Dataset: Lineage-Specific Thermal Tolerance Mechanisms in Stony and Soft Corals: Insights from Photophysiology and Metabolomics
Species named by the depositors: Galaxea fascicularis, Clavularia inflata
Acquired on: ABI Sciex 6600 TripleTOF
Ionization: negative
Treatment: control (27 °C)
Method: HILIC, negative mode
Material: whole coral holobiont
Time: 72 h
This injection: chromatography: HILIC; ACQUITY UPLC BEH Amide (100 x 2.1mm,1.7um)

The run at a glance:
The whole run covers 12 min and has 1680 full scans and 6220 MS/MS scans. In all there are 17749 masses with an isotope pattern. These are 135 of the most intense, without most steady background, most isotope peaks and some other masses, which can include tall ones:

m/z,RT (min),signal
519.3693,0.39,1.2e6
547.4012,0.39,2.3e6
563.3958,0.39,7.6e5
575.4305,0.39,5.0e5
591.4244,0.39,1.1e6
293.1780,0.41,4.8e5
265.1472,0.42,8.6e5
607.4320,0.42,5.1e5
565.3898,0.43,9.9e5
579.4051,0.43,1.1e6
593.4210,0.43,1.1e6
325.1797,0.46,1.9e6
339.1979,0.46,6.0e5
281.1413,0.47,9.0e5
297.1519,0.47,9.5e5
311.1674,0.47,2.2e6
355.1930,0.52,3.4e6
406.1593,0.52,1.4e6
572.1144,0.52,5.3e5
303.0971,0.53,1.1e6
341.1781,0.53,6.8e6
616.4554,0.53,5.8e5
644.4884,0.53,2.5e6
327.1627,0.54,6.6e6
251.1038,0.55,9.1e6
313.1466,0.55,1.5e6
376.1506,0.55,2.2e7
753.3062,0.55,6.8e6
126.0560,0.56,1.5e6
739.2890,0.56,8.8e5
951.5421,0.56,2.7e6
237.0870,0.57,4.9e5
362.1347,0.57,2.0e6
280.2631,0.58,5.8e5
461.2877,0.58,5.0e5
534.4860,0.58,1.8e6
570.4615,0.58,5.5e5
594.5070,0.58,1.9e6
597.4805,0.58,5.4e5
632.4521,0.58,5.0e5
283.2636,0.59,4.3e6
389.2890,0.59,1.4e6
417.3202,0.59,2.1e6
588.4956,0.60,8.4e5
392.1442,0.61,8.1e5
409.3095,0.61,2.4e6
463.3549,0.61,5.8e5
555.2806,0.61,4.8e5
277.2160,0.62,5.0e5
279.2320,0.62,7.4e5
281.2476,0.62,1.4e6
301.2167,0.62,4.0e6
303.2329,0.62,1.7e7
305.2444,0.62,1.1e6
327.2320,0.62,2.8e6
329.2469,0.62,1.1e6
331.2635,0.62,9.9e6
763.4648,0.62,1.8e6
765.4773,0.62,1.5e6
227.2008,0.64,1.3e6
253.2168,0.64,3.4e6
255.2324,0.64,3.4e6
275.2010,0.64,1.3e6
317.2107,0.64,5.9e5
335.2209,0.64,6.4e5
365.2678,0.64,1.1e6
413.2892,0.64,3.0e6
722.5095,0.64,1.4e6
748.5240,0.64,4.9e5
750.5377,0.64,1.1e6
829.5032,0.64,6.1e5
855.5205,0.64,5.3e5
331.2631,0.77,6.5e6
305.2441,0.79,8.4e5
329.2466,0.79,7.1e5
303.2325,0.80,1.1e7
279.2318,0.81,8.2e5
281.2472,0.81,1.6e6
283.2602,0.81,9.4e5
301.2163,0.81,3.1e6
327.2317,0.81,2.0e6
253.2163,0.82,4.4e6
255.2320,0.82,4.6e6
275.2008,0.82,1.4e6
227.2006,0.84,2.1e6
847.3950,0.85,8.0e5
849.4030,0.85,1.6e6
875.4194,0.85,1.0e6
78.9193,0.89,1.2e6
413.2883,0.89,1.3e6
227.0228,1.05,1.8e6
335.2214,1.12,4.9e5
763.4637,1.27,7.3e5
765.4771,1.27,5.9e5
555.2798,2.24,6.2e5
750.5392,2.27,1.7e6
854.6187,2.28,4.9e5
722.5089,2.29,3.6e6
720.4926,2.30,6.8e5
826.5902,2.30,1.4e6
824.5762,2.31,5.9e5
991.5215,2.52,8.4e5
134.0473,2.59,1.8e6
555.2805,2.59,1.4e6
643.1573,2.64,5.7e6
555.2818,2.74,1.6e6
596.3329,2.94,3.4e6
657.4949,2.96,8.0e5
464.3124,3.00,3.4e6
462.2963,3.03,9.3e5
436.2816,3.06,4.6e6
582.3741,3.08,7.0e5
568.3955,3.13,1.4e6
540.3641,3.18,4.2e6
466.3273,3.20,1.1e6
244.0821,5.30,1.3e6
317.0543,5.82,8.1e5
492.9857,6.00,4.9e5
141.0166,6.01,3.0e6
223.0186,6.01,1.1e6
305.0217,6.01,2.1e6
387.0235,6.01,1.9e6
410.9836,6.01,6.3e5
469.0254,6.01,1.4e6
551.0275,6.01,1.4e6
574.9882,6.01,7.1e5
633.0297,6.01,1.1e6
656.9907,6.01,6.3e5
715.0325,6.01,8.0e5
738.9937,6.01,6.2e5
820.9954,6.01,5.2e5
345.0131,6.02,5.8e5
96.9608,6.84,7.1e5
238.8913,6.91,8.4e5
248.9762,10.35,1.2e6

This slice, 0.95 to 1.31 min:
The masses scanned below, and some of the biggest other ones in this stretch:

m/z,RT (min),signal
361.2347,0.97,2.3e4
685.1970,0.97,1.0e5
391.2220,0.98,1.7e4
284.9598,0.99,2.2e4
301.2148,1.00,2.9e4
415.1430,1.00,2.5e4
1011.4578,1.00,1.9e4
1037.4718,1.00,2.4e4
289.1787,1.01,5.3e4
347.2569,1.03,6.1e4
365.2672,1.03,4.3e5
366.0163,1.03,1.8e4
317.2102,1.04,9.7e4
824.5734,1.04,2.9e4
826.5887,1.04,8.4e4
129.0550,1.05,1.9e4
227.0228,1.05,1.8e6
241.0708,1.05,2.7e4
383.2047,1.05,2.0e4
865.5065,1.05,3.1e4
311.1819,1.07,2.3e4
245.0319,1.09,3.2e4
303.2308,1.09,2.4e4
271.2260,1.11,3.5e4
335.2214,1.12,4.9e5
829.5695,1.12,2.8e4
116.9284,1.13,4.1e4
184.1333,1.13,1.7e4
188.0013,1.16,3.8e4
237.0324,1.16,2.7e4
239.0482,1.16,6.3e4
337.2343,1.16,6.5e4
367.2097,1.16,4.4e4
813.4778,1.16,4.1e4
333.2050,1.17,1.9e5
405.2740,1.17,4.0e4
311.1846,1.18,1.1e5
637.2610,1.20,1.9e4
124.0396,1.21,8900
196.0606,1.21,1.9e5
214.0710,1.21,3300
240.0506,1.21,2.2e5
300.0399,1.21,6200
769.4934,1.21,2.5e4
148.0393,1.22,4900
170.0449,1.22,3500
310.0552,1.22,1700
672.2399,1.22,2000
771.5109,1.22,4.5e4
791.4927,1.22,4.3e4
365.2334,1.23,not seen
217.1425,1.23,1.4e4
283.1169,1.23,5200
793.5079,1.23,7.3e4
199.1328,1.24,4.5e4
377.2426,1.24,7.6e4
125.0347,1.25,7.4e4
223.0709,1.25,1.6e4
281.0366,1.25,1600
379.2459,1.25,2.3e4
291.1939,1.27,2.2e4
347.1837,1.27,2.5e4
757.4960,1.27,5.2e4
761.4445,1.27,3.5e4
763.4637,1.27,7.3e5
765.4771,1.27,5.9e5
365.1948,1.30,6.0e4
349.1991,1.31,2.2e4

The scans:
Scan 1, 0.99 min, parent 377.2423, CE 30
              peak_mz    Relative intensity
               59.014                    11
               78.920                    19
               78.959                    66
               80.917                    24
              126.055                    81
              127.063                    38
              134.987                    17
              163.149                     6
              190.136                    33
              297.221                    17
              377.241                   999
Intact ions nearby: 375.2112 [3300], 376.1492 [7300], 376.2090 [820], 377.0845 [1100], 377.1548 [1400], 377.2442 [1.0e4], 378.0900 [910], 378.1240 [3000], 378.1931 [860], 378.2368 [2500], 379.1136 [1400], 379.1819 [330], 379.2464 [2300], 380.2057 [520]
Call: The ion is C19H38O5P-. This scan alone may not settle the call.

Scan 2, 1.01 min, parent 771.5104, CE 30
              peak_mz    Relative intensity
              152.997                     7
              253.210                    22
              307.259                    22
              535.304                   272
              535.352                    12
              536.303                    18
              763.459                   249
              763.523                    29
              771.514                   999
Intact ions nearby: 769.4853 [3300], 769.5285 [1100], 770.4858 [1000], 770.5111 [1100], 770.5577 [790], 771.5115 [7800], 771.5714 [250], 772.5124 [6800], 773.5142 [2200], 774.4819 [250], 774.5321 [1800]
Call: Best ion formula, uncertain: C42H76O10P-. This scan alone may not settle the call.

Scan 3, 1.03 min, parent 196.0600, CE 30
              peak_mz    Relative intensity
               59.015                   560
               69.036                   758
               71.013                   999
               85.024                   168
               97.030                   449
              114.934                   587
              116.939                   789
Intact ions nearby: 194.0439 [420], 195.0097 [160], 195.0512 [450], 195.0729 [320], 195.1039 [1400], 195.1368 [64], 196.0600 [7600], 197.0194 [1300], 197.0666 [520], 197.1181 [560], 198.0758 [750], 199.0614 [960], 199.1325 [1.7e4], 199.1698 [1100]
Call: The ion is C9H10NO4-. (p = 0.90).
Peaks:
  m/z 97.030 C5H5O2- (loss of C4H5NO2)
  m/z 71.013 C3H3O2-
  m/z 69.036 C4H5O-
  m/z 59.015 C2H3O2-

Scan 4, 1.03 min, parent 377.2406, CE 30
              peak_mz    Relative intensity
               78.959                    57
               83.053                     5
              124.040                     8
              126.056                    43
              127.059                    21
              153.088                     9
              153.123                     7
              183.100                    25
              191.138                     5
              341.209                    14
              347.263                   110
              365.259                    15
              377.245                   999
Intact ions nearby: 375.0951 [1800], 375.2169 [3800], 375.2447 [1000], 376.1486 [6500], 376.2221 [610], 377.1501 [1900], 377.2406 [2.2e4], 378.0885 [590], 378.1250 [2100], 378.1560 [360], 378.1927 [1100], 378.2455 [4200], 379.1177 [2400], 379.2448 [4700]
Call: The ion is C19H38O5P-. This scan alone may not settle the call.

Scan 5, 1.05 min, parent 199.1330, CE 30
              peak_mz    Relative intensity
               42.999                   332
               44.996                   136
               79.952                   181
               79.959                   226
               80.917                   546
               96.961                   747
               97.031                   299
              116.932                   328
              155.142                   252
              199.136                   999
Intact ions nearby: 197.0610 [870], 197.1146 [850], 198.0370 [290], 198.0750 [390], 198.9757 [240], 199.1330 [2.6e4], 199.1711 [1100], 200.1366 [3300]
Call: Best ion formula, uncertain: C11H19O3-. This scan alone may not settle the call. Some main peaks are unassigned, so the spectrum may be mixed.

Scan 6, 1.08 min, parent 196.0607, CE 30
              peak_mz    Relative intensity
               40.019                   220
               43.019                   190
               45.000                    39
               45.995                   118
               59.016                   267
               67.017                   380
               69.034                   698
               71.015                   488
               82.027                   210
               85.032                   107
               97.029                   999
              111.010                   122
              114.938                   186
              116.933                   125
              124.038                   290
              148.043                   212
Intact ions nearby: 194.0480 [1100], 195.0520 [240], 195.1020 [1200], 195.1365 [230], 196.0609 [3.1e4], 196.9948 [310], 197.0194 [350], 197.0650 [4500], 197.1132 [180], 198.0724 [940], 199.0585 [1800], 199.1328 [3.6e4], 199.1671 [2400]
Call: Best ion formula, uncertain: C9H10NO4-. (p = 0.71).
Possible structures for C9H11NO4 [M-H]- (probability):
  5-(furan-2-ylmethoxymethyl)-1,3-oxazolidin-2-one, O=C1NCC(COCc2ccco2)O1, p=0.07
  CC(=O)C1=CC(=O)CC(=O)C(CO)N1 (in silico), p=0.03
  not listed, p=0.90
Peaks:
  m/z 124.038 C6H6NO2- (loss of C3H4O2)
  m/z 111.010 C5H3O3- (loss of C4H7NO)
  m/z 97.029 C5H5O2- (loss of C4H5NO2)
  m/z 71.015 C3H3O2-
  m/z 69.034 C4H5O-
  m/z 67.017 C4H3O-
  m/z 43.019 C2H3O-
  m/z 40.019 C2H2N-

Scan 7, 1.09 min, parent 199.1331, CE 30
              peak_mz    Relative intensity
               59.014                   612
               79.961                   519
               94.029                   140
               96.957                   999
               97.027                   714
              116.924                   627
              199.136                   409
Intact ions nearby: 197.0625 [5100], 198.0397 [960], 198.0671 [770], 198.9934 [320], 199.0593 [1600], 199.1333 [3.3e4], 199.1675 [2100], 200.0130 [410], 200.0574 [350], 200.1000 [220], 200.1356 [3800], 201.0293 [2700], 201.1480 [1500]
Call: Best ion formula, uncertain: C11H19O3-. Some main peaks are unassigned, so the spectrum may be mixed.

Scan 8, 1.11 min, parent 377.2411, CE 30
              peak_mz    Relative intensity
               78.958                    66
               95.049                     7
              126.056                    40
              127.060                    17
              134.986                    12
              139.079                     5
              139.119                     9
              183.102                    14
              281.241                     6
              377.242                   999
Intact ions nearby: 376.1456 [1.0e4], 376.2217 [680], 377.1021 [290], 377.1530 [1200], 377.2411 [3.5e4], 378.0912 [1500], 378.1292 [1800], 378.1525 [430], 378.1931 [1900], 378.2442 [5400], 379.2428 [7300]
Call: C19H38O5P-; most likely C19H39O5P as [M-H]-. No structure assigned. This scan alone may not settle the call. (p = 0.91).
Possible structures for C19H39O5P [M-H]- (probability):
  CCCCCCCCCCCCCCCCOCC1COP(=O)(O)O1, p=0.11
  not listed, p=0.89
Peaks:
  m/z 377.242 C19H38O5P- precursor
  m/z 134.986 C3H4O4P-
  m/z 95.049 C6H7O-
  m/z 78.958 O3P-

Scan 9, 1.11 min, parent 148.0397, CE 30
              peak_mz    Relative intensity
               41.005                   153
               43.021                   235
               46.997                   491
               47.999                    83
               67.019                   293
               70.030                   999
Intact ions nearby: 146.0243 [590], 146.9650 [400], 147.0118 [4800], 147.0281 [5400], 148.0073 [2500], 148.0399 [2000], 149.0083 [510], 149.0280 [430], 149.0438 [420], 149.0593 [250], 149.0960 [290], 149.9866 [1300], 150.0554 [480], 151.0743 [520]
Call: The ion is C8H6NO2-. This scan alone may not settle the call. The spectrum may be mixed.

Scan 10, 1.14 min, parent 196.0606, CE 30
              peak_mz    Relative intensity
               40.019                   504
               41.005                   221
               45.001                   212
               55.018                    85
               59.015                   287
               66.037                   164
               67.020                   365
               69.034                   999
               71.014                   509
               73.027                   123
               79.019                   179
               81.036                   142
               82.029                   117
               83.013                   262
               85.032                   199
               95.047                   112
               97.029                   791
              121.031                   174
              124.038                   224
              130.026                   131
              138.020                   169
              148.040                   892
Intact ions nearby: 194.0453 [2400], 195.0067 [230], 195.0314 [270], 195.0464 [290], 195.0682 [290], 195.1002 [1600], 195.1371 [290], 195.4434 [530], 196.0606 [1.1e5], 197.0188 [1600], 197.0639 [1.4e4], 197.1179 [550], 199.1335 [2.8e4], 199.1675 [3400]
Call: The ion is C9H10NO4-. (p = 0.94).
Peaks:
  m/z 148.040 C8H6NO2- (loss of CH4O2)
  m/z 138.020 C6H4NO3- (loss of C3H6O)
  m/z 121.031 C7H5O2- (loss of C2H5NO2)
  m/z 97.029 C5H5O2- (loss of C4H5NO2)
  m/z 83.013 C4H3O2-
  m/z 82.029 C4H4NO-
  m/z 81.036 C5H5O-
  m/z 79.019 C5H3O-
  m/z 71.014 C3H3O2-
  m/z 69.034 C4H5O-
  m/z 67.020 C4H3O-
  m/z 59.015 C2H3O2-
  m/z 55.018 C3H3O-
  m/z 41.005 C2HO-
  m/z 40.019 C2H2N-

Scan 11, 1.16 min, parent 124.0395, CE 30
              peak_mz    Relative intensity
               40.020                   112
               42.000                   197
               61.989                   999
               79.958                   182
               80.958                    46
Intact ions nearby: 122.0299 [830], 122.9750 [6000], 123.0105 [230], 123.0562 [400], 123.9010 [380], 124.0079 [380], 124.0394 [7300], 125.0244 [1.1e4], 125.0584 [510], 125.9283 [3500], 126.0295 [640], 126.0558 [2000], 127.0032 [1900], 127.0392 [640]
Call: Appears at about the same time as scan 6, whose fragments include this mass, so it may be a piece broken off in the ion source. Without that clue: Best ion formula, uncertain: C6H6NO2-. This scan alone may not settle the call. Some main peaks are unassigned, so the spectrum may be mixed.

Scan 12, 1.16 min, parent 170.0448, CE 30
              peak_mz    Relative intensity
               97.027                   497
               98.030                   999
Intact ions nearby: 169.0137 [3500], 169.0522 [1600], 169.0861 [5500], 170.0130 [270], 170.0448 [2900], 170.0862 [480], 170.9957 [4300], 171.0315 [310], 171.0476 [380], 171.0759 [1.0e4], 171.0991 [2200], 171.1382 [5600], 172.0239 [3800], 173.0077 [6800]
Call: Best ion formula, uncertain: C7H8NO4-. This ion alone may not settle the call. Some main peaks are unassigned, so the spectrum may be mixed.

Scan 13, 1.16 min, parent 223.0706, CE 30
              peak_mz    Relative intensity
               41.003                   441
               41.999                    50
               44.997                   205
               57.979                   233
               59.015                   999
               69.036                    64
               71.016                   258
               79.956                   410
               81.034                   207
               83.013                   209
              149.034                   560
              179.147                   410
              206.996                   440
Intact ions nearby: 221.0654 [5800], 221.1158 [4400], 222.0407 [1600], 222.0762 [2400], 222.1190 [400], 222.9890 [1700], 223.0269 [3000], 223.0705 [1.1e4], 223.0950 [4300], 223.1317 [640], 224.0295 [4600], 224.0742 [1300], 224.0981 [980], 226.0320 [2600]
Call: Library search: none. Ranked ion formulas (unconfirmed): C10H11N2O4- 0.89. The first would be C10H12N2O4 as [M-H]-. If C10H11N2O4-: peaks explained: 149.034 C7H5N2O2-, 83.013 C4H3O2-, 81.034 C5H5O-, 69.036 C4H5O-, 59.015 C2H3O2-, 44.997 CHO2-, 41.999 CNO-, 41.003 C2HO-.

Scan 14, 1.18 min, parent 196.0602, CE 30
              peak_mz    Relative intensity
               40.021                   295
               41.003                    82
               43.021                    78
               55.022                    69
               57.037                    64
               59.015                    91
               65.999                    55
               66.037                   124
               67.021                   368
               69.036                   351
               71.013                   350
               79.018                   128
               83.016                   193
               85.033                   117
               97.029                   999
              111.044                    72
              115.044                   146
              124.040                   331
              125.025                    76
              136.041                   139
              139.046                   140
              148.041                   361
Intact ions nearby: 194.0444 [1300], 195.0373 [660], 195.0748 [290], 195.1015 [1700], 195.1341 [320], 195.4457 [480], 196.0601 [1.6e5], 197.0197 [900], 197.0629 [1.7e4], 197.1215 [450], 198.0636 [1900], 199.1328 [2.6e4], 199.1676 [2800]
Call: The ion is C9H10NO4-. (p = 0.94).
Peaks:
  m/z 148.041 C8H6NO2- (loss of CH4O2)
  m/z 136.041 C7H6NO2- (loss of C2H4O2)
  m/z 125.025 C6H5O3- (loss of C3H5NO)
  m/z 124.040 C6H6NO2- (loss of C3H4O2)
  m/z 111.044 C6H7O2- (loss of C3H3NO2)
  m/z 97.029 C5H5O2- (loss of C4H5NO2)
  m/z 79.018 C5H3O-
  m/z 71.013 C3H3O2-
  m/z 69.036 C4H5O-
  m/z 66.037 C4H4N-
  m/z 65.999 C3NO-
  m/z 59.015 C2H3O2-
  m/z 43.021 C2H3O-
  m/z 41.003 C2HO-
  m/z 40.021 C2H2N-

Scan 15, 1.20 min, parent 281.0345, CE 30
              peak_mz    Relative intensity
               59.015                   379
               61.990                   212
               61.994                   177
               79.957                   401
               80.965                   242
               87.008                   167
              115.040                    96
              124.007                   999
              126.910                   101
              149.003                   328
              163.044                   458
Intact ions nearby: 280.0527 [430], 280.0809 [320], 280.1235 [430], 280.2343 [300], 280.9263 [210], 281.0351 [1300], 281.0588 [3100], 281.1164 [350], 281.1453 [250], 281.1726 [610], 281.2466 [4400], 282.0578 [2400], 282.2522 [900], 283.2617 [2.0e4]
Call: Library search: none. Ranked ion formulas (unconfirmed): C10H9N4O4S- 0.34; C8H14N2O5PS- 0.08. Small ions: 87.008 C3H3O3-, 59.015 C2H3O2-. The spectrum may be mixed.

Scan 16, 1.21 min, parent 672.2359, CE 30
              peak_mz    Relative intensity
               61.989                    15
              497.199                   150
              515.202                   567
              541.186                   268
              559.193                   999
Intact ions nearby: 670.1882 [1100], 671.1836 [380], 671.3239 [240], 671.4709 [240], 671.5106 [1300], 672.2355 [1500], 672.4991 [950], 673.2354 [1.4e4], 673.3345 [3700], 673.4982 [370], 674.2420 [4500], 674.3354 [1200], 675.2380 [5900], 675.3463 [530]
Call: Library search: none. No formula scored well.

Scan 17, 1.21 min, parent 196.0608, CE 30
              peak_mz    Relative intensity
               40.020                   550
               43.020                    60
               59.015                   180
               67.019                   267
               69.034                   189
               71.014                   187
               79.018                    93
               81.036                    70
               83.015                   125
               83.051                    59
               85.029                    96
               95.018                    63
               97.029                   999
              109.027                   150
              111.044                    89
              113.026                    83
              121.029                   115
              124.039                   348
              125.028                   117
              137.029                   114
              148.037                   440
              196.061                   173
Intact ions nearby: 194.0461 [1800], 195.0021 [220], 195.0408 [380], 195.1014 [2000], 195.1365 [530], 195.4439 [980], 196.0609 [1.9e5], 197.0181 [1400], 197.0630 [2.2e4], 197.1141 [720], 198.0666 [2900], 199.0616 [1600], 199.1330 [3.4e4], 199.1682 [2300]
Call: C9H10NO4-; most likely C9H11NO4 as [M-H]-. No structure assigned. (p = 0.88).
Peaks:
  m/z 196.061 C9H10NO4- precursor
  m/z 124.039 C6H6NO2- (loss of C3H4O2)
  m/z 121.029 C7H5O2- (loss of C2H5NO2)
  m/z 113.026 C5H5O3- (loss of C4H5NO)
  m/z 111.044 C6H7O2- (loss of C3H3NO2)
  m/z 97.029 C5H5O2- (loss of C4H5NO2)
  m/z 85.029 C4H5O2-
  m/z 83.051 C5H7O-
  m/z 83.015 C4H3O2-
  m/z 81.036 C5H5O-
  m/z 79.018 C5H3O-
  m/z 71.014 C3H3O2-
  m/z 69.034 C4H5O-
  m/z 67.019 C4H3O-
  m/z 59.015 C2H3O2-
  m/z 43.020 C2H3O-
  m/z 40.020 C2H2N-

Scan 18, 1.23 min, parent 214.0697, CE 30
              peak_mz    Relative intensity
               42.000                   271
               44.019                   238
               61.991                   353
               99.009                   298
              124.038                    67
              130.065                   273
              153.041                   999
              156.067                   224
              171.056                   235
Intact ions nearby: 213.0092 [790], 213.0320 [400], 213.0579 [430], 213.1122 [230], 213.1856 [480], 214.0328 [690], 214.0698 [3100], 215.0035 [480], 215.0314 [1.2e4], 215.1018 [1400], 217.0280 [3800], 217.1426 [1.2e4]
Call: Best ion formula, uncertain: C9H12NO5-. This ion alone may not settle the call. (p = 0.67).
Peaks:
  m/z 156.067 C7H10NO3- (loss of C2H2O2)
  m/z 99.009 C4H3O3-
  m/z 42.000 CNO-

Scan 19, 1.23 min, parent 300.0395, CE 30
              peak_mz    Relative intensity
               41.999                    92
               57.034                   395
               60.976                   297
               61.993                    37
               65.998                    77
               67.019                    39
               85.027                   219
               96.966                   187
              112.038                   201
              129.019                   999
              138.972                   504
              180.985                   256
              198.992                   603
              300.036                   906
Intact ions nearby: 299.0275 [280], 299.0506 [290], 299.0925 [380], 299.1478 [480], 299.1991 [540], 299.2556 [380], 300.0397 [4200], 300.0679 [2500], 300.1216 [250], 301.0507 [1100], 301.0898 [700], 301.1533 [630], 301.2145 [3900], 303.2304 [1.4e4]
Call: [M-H]- of C8H15NO9S; best candidate, uncertain: N-Acetylglucosamine 6-sulfate, CC(=O)NC1C(O)OC(COS(=O)(=O)O)C(O)C1O. (p = 0.62). Class: Organooxygen compounds. This scan alone may not settle the call.
Possible structures for C8H15NO9S [M-H]- (probability):
  N-Acetylglucosamine 6-sulfate, CC(=O)NC1C(O)OC(COS(=O)(=O)O)C(O)C1O, p=0.62
  not listed, p=0.38
Peaks:
  m/z 300.036 C8H14NO9S- precursor
  m/z 198.992 C4H7O7S-
  m/z 138.972 C2H3O5S-
  m/z 129.019 C5H5O4-
  m/z 112.038 C5H6NO2-
  m/z 65.998 C3NO-
  m/z 60.976 CHOS-
  m/z 57.034 C3H5O-
  m/z 41.999 CNO-

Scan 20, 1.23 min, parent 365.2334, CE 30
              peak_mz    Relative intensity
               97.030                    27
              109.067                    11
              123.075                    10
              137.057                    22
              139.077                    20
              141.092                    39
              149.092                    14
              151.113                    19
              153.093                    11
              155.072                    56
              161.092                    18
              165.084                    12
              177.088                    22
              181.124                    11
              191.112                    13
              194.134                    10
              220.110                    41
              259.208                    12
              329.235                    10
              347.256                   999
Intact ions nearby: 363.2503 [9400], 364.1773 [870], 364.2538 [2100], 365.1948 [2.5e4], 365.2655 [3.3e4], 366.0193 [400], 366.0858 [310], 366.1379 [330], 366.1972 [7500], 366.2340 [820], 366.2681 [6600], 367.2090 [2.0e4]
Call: Best ion formula, uncertain: C21H33O5-. This ion alone may not settle the call. Some main peaks are unassigned, so the spectrum may be mixed.

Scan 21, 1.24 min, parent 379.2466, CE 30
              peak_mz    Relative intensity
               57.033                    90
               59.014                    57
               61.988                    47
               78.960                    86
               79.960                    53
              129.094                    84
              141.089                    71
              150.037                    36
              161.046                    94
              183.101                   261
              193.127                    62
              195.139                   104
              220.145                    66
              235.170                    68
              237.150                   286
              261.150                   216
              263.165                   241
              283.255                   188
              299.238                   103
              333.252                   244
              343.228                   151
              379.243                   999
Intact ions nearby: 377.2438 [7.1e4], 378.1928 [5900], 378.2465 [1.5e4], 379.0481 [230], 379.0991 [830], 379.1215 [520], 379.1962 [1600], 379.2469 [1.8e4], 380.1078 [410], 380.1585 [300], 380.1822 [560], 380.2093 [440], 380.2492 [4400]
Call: Best ion formula, uncertain: C22H35O5-. (p = 0.74). Class: Fatty Acyls.
Peaks:
  m/z 343.228 C22H31O3- (loss of 2 H2O)
  m/z 299.238 C21H31O- (loss of CH4O4)
  m/z 263.165 C16H23O3-
  m/z 261.150 C16H21O3-
  m/z 237.150 C14H21O3-
  m/z 235.170 C15H23O2-
  m/z 195.139 C12H19O2-
  m/z 183.101 C10H15O3-
  m/z 161.046 C6H9O5-
  m/z 59.014 C2H3O2-
  m/z 57.033 C3H5O-

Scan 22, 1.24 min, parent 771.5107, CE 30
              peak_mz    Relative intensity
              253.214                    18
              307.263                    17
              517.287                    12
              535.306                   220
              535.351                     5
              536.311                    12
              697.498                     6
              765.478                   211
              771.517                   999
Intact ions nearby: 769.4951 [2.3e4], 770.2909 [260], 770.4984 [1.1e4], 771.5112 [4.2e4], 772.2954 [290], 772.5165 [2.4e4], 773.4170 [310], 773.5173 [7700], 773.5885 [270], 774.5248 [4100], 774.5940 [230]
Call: C42H76O10P-; most likely C42H77O10P as [M-H]-. No structure assigned. This scan alone may not settle the call. (p = 0.82).
Peaks:
  m/z 771.517 C42H76O10P- precursor
  m/z 535.306 C26H48O9P-
  m/z 517.287 C26H46O8P-
  m/z 307.263 C20H35O2-
  m/z 253.214 C16H29O2-

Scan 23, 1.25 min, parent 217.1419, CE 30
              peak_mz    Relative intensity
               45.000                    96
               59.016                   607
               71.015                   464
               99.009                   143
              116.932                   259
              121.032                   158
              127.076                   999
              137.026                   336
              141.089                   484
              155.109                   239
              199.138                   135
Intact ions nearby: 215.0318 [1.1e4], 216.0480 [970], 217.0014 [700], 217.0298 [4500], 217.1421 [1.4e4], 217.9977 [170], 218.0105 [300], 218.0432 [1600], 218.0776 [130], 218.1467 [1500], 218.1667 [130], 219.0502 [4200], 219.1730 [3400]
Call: The ion is C11H21O4-. Some main peaks are unassigned, so the spectrum may be mixed.

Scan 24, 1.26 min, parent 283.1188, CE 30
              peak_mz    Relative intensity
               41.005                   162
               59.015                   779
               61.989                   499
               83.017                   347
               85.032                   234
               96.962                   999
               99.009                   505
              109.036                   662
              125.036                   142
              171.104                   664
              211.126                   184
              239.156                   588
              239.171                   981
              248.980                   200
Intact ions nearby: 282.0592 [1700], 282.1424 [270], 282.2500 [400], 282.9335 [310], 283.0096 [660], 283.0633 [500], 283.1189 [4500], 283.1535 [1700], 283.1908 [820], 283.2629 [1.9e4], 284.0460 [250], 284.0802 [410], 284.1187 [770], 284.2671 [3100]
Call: Best ion formula, uncertain: C14H19O6-. This scan alone may not settle the call. The spectrum may be mixed.

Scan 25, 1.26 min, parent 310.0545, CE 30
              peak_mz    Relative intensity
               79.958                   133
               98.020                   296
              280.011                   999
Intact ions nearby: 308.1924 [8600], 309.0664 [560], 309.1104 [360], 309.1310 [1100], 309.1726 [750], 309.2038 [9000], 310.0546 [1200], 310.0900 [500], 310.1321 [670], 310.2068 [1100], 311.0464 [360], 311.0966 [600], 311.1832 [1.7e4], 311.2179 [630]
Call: Comes out with scan 17, and together they fit one molecule, C9H11NO4, as [M-H]- there and [M+CF3COO]- here. So this ion is probably C11H11F3NO6-.

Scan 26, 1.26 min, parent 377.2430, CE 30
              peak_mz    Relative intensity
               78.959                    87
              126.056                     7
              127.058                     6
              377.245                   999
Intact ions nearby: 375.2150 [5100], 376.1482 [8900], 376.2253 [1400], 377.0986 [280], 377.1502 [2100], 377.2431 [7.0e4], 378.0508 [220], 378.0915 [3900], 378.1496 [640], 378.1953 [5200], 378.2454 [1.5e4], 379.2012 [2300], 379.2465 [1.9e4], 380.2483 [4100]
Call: C19H38O5P-; most likely C19H39O5P as [M-H]-. No structure assigned. This scan alone may not settle the call. (p = 0.91).
Possible structures for C19H39O5P [M-H]- (probability):
  CCCCCCCCCCCCCCCCOCC1COP(=O)(O)O1, p=0.11
  not listed, p=0.89
Peaks:
  m/z 377.245 C19H38O5P- precursor
  m/z 78.959 O3P-

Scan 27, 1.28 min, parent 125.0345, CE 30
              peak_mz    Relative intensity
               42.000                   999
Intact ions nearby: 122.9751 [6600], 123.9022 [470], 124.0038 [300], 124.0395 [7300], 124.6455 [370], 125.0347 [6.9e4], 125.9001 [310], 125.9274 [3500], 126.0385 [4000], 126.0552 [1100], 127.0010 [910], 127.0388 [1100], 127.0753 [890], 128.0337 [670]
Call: The ion is C5H5N2O2-. This scan alone may not settle the call. (p = 0.91).
Possible structures for C5H6N2O2 [M-H]- (probability):
  Thymine, Cc1cnc(O)nc1O, p=0.17
  not listed, p=0.83
Peaks:
  m/z 42.000 CNO- (loss of C4H5NO)

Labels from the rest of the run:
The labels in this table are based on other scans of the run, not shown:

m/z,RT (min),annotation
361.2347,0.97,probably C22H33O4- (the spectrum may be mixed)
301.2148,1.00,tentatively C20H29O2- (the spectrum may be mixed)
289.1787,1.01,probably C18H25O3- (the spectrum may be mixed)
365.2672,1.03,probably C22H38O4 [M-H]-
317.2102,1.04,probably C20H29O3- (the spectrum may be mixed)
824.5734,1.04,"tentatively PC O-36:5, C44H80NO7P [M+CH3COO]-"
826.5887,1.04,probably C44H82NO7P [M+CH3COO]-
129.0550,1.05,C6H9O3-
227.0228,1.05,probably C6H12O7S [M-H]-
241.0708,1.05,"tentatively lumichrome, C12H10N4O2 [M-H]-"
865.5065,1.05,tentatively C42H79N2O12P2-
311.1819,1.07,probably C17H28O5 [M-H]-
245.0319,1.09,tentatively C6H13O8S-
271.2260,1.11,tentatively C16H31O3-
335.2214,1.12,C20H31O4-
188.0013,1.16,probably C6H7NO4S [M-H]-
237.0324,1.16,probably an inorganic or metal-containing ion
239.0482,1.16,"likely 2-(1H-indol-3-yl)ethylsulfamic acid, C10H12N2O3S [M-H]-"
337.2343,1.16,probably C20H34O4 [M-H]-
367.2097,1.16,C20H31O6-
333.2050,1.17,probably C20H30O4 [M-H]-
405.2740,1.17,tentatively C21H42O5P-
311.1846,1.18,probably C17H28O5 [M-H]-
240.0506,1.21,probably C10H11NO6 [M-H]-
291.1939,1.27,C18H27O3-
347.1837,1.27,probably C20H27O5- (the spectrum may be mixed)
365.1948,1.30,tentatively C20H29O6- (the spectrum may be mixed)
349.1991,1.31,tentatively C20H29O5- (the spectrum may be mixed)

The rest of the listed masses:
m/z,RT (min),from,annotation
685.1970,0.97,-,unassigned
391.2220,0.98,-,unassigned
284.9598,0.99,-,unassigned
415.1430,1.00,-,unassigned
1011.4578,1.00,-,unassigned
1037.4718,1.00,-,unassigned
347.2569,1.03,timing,probably [M-H-H2O]- of the molecule that gives 365.2672 (C22H38O4)
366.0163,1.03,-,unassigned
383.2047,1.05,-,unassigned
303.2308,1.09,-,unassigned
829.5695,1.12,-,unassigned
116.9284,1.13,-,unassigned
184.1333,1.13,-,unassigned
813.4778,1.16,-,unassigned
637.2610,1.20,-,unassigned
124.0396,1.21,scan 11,tentatively C6H6NO2- (the spectrum may be mixed)
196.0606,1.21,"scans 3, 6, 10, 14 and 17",probably C9H11NO4 [M-H]-
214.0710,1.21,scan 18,tentatively C9H12NO5-
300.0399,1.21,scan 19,"tentatively N-Acetylglucosamine 6-sulfate, C8H15NO9S [M-H]-"
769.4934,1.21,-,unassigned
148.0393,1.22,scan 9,probably C8H6NO2- (the spectrum may be mixed)
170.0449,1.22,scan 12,tentatively C7H8NO4- (the spectrum may be mixed)
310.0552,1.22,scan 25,tentatively C11H11F3NO6- (the spectrum may be mixed)
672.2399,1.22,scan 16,unassigned
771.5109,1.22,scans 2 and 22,probably C42H77O10P [M-H]-
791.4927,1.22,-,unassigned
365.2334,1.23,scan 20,"tentatively C21H33O5- (the spectrum may be mixed) (not in the survey scan, so doubtful)"
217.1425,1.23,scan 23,probably C11H21O4- (the spectrum may be mixed)
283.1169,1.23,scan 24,tentatively C14H19O6- (the spectrum may be mixed)
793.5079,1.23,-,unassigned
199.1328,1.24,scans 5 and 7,tentatively C11H19O3- (the spectrum may be mixed)
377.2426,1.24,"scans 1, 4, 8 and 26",probably C19H39O5P [M-H]-
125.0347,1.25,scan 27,probably C5H5N2O2-
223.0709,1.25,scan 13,unassigned
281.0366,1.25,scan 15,unassigned
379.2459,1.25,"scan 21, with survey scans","probably an isotope peak of 377.2426, and not the ion that its scan alone suggests"
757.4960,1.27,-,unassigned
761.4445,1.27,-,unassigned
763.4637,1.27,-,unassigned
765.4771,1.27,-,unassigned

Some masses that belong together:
- At 1.03 min, 2 masses probably come from one molecule, C22H38O4: 365.2672 [M-H]- and 347.2569 [M-H-H2O]-.